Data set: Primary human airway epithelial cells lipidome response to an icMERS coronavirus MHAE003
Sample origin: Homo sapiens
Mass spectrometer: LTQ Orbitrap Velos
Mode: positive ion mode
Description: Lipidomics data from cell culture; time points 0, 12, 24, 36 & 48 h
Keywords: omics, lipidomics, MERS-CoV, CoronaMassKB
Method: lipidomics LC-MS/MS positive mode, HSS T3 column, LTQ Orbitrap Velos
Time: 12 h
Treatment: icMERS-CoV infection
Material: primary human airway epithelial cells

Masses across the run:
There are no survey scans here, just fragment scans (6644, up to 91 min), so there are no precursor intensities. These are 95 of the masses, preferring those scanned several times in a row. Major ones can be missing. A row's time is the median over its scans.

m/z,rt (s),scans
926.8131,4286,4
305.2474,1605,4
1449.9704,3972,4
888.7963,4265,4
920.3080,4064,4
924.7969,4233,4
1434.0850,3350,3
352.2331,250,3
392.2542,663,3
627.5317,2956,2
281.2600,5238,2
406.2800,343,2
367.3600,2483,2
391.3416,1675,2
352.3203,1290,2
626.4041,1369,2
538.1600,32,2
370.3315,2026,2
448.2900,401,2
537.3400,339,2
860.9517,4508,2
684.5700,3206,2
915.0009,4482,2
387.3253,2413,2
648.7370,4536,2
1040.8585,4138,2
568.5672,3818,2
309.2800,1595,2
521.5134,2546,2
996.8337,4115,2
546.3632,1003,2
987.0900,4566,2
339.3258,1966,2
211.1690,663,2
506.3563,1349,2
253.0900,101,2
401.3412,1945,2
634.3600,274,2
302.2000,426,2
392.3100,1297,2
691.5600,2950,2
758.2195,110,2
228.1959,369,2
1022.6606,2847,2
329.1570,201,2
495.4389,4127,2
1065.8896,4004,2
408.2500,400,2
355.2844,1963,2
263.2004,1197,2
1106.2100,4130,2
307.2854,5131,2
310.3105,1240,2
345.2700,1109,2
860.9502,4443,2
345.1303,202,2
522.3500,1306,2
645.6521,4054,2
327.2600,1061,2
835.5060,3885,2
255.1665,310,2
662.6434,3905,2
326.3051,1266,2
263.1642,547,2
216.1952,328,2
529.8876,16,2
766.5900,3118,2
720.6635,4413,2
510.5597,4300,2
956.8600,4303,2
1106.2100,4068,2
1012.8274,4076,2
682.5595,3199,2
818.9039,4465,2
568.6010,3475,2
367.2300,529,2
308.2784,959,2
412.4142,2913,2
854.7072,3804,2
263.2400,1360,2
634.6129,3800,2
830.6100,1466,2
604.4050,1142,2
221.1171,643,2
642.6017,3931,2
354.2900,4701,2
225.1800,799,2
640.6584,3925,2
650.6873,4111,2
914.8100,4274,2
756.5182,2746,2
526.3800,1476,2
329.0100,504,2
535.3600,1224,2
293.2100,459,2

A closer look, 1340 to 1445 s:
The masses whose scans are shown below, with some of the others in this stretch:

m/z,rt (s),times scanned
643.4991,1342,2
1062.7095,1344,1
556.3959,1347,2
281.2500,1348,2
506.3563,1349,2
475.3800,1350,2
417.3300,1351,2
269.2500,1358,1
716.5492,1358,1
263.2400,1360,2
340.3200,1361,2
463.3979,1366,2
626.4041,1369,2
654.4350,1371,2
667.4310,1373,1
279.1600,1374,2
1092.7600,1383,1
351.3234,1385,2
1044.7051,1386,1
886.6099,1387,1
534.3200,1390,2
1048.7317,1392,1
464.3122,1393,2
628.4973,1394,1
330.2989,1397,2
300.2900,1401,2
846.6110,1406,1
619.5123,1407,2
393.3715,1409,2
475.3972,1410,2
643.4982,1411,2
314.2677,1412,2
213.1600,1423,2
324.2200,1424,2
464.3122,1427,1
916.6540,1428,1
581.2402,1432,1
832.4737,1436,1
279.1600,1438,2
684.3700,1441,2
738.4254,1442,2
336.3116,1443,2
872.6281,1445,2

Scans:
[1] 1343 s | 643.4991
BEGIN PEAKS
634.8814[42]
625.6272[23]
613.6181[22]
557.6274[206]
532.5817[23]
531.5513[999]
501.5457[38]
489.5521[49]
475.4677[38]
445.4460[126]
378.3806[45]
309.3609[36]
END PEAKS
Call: Reads as inorganic or metal-containing ion.

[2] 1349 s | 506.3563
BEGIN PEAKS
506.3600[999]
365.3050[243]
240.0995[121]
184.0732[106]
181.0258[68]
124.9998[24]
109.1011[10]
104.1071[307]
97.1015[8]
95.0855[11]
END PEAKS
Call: C26H53NO6P+; most likely C26H52NO6P as [M+H]+. No structure assigned. Likely class: Glycerophospholipids.
Assigned peaks:
- m/z 506.3600 C26H53NO6P+ precursor
- m/z 365.3050 C23H41O3+
- m/z 240.0995 C8H19NO5P+
- m/z 184.0732 C5H15NO4P+
- m/z 181.0258 C5H10O5P+
- m/z 124.9998 C2H6O4P+
- m/z 104.1071 C5H14NO+

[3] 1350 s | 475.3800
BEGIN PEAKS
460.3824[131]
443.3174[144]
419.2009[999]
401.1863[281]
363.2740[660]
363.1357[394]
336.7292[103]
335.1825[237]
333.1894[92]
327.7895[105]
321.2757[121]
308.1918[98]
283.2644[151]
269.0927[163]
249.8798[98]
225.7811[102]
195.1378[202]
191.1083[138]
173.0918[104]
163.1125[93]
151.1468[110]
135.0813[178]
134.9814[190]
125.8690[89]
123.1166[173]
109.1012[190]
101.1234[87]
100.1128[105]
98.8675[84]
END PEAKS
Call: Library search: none. Formula: undetermined. Fragments with one fitting formula: 173.0918 C7H13N2O3+, 163.1125 C11H15O+, 135.0813 C9H11O+, 123.1166 C9H15+, 109.1012 C8H13+, 100.1128 C6H14N+.

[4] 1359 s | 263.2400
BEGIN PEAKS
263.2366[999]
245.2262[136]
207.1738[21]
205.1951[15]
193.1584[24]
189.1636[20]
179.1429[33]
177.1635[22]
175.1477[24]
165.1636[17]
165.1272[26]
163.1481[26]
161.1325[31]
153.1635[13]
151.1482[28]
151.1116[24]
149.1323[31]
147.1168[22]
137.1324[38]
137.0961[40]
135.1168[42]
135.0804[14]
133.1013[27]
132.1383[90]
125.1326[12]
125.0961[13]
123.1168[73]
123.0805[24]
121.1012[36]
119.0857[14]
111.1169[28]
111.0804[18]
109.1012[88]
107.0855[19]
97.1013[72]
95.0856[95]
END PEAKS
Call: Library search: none. Formula: undetermined.

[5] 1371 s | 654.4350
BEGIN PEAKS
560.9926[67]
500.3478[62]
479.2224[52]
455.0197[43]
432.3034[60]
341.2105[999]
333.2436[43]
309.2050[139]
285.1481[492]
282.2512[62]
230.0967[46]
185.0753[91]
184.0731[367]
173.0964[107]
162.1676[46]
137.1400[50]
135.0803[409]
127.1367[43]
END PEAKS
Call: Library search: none. Candidate ion formulas, none certain: C39H60NO7+, score 0.43.

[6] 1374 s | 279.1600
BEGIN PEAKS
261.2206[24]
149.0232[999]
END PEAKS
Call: Tentatively Dibutyl phthalate, CCCCOC(=O)c1ccccc1C(=O)OCCCC or a related isomer (C16H22O4, [M+H]+). Likely class: Benzene and substituted derivatives.
Assigned peaks:
- m/z 149.0232 C8H5O3+

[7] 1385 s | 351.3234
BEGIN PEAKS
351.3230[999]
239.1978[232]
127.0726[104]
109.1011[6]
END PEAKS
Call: C19H39N6+; most likely C19H38N6 as [M+H]+. No structure assigned.
Assigned peaks:
- m/z 351.3230 C19H39N6+ precursor
- m/z 239.1978 C11H23N6+
Chance of each structure for C19H38N6 [M+H]+:
- 0.18 CC(C)(C)CC(C)(C)Nc1nc(N)nc(NC(C)(C)CC(C)(C)C)n1 (in silico)
- 0.82 not listed

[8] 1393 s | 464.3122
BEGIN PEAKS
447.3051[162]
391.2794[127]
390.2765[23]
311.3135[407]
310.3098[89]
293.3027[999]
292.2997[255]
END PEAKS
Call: The ion is C23H47NO6P+.

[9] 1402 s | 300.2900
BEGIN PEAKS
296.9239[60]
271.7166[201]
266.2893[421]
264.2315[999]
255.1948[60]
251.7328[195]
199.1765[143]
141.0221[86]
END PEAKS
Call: Best ion formula, uncertain: C18H38NO2+. Some main peaks are unassigned, so the spectrum may be mixed.

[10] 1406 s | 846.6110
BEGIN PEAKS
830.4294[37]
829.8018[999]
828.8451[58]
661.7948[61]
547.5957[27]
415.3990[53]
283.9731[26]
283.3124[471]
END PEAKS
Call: Best ion formula, uncertain: C42H88NO15+. This scan alone may not settle the call. Some main peaks are unassigned, so the spectrum may be mixed.

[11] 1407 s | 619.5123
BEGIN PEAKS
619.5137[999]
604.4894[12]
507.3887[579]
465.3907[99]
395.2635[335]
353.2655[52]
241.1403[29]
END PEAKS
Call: Reads as inorganic or metal-containing ion. This scan alone may not settle the call.

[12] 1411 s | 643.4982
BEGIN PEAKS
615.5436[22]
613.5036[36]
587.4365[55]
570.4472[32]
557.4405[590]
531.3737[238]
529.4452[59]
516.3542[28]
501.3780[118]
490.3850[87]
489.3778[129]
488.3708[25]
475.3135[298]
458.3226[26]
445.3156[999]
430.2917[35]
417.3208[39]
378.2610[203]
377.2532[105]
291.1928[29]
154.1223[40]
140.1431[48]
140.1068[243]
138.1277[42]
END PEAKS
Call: Reads as inorganic or metal-containing ion. This scan alone may not settle the call.

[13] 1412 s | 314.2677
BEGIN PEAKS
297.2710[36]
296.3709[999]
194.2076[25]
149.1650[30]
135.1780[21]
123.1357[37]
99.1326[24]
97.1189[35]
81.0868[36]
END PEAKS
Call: Best ion formula, uncertain: C18H36NO3+. This scan alone may not settle the call. Some main peaks are unassigned, so the spectrum may be mixed.

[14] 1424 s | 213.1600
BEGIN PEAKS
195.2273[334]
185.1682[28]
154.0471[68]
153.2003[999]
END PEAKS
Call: The ion is C11H21N2O2+. This scan alone may not settle the call. Some main peaks are unassigned, so the spectrum may be mixed.

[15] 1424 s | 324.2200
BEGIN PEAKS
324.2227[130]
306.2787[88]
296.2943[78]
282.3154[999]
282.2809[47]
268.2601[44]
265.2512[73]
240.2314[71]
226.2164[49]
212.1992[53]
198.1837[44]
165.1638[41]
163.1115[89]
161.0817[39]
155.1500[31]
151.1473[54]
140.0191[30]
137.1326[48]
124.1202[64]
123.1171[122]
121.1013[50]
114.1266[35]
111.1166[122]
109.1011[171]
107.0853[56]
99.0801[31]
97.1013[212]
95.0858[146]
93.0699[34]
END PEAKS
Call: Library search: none. Formula: undetermined. Fragments with one fitting formula: 151.1473 C11H19+, 123.1171 C9H15+, 111.1166 C8H15+, 109.1011 C8H13+, 107.0853 C8H11+, 97.1013 C7H13+, 95.0858 C7H11+.

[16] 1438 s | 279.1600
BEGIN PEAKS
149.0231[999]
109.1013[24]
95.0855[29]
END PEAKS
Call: Tentatively Dibutyl phthalate, CCCCOC(=O)c1ccccc1C(=O)OCCCC or a related isomer (C16H22O4, [M+H]+). Likely class: Benzene and substituted derivatives.
Assigned peaks:
- m/z 149.0231 C8H5O3+

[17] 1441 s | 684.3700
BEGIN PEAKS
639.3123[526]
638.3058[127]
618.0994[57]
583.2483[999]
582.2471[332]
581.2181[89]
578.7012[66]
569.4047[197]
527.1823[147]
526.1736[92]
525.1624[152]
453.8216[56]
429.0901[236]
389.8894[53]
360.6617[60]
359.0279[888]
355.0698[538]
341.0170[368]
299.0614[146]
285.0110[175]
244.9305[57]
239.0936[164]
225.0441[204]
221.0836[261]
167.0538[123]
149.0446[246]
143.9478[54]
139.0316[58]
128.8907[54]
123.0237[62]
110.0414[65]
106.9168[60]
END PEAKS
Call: Reads as siloxane background ion.

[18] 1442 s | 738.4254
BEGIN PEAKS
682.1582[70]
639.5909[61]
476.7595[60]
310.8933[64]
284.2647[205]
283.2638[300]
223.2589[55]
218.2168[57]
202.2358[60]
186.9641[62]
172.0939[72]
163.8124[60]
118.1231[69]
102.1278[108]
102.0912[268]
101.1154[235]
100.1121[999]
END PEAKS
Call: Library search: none. Formula: undetermined. Fragments with one fitting formula: 118.1231 C6H16NO+, 102.1278 C6H16N+, 100.1121 C6H14N+.

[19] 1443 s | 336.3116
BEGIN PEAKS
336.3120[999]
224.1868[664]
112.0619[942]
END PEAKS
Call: [M+H]+ of C19H37N5; best candidate, uncertain: CC(C)(C)CC(C)(C)Nc1ncnc(NC(C)(C)CC(C)(C)C)n1. Likely class: Triazines.
Assigned peaks:
- m/z 336.3120 C19H38N5+ precursor
- m/z 224.1868 C11H22N5+
Chance of each structure for C19H37N5 [M+H]+:
- 0.51 CC(C)(C)CC(C)(C)Nc1ncnc(NC(C)(C)CC(C)(C)C)n1
- 0.06 2-N,4-N-bis(2-ethylhexyl)-1,3,5-triazine-2,4-diamine, CCCCC(CC)CNc1ncnc(NCC(CC)CCCC)n1
- 0.03 CCC(C)(C)C(C)(C)Nc1ncnc(NC(C)(C)C(C)(C)CC)n1
- 0.40 not listed

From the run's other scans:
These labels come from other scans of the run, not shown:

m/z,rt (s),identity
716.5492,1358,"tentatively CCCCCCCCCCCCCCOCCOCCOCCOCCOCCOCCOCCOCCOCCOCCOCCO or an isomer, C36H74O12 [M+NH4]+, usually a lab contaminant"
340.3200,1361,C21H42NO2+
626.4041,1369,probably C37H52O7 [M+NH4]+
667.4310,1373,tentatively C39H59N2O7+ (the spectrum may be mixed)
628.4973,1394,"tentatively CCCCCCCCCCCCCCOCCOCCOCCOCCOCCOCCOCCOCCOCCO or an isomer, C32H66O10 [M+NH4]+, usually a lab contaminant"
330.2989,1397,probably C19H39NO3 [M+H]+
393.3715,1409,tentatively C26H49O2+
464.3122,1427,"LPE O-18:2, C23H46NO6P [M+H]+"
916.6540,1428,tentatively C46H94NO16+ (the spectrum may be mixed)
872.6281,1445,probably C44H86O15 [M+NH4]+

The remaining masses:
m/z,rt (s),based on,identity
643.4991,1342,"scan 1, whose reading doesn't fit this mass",not assigned
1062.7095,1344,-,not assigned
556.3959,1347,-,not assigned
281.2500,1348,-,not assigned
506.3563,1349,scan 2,probably C26H52NO6P [M+H]+
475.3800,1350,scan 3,not assigned
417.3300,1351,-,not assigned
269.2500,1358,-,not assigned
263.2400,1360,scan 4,not assigned
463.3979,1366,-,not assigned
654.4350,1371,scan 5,not assigned
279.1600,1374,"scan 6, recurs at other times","tentatively Dibutyl phthalate or an isomer, C16H22O4 [M+H]+, usually a lab contaminant (perhaps background, or a peak's tail)"
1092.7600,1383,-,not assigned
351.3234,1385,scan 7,probably C19H38N6 [M+H]+
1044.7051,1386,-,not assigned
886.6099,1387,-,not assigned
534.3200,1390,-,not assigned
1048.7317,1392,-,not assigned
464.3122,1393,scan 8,probably C23H47NO6P+
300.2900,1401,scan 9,tentatively C18H38NO2+ (the spectrum may be mixed)
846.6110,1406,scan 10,tentatively C42H88NO15+ (the spectrum may be mixed)
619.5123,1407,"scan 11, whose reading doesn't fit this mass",not assigned
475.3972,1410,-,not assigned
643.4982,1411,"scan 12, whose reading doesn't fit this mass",not assigned
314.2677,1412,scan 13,tentatively C18H36NO3+ (the spectrum may be mixed)
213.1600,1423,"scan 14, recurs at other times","probably C11H21N2O2+ (the spectrum may be mixed) (perhaps background, or a peak's tail)"
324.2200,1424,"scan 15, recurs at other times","not assigned (perhaps background, or a peak's tail)"
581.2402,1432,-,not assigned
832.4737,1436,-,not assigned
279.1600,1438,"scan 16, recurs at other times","tentatively Dibutyl phthalate or an isomer, C16H22O4 [M+H]+, usually a lab contaminant (perhaps background, or a peak's tail)"
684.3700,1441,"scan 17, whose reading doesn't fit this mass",not assigned
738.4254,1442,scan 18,not assigned
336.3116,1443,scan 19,"tentatively CC(C)(C)CC(C)(C)Nc1ncnc(NC(C)(C)CC(C)(C)C)n1, C19H37N5 [M+H]+, usually a lab contaminant"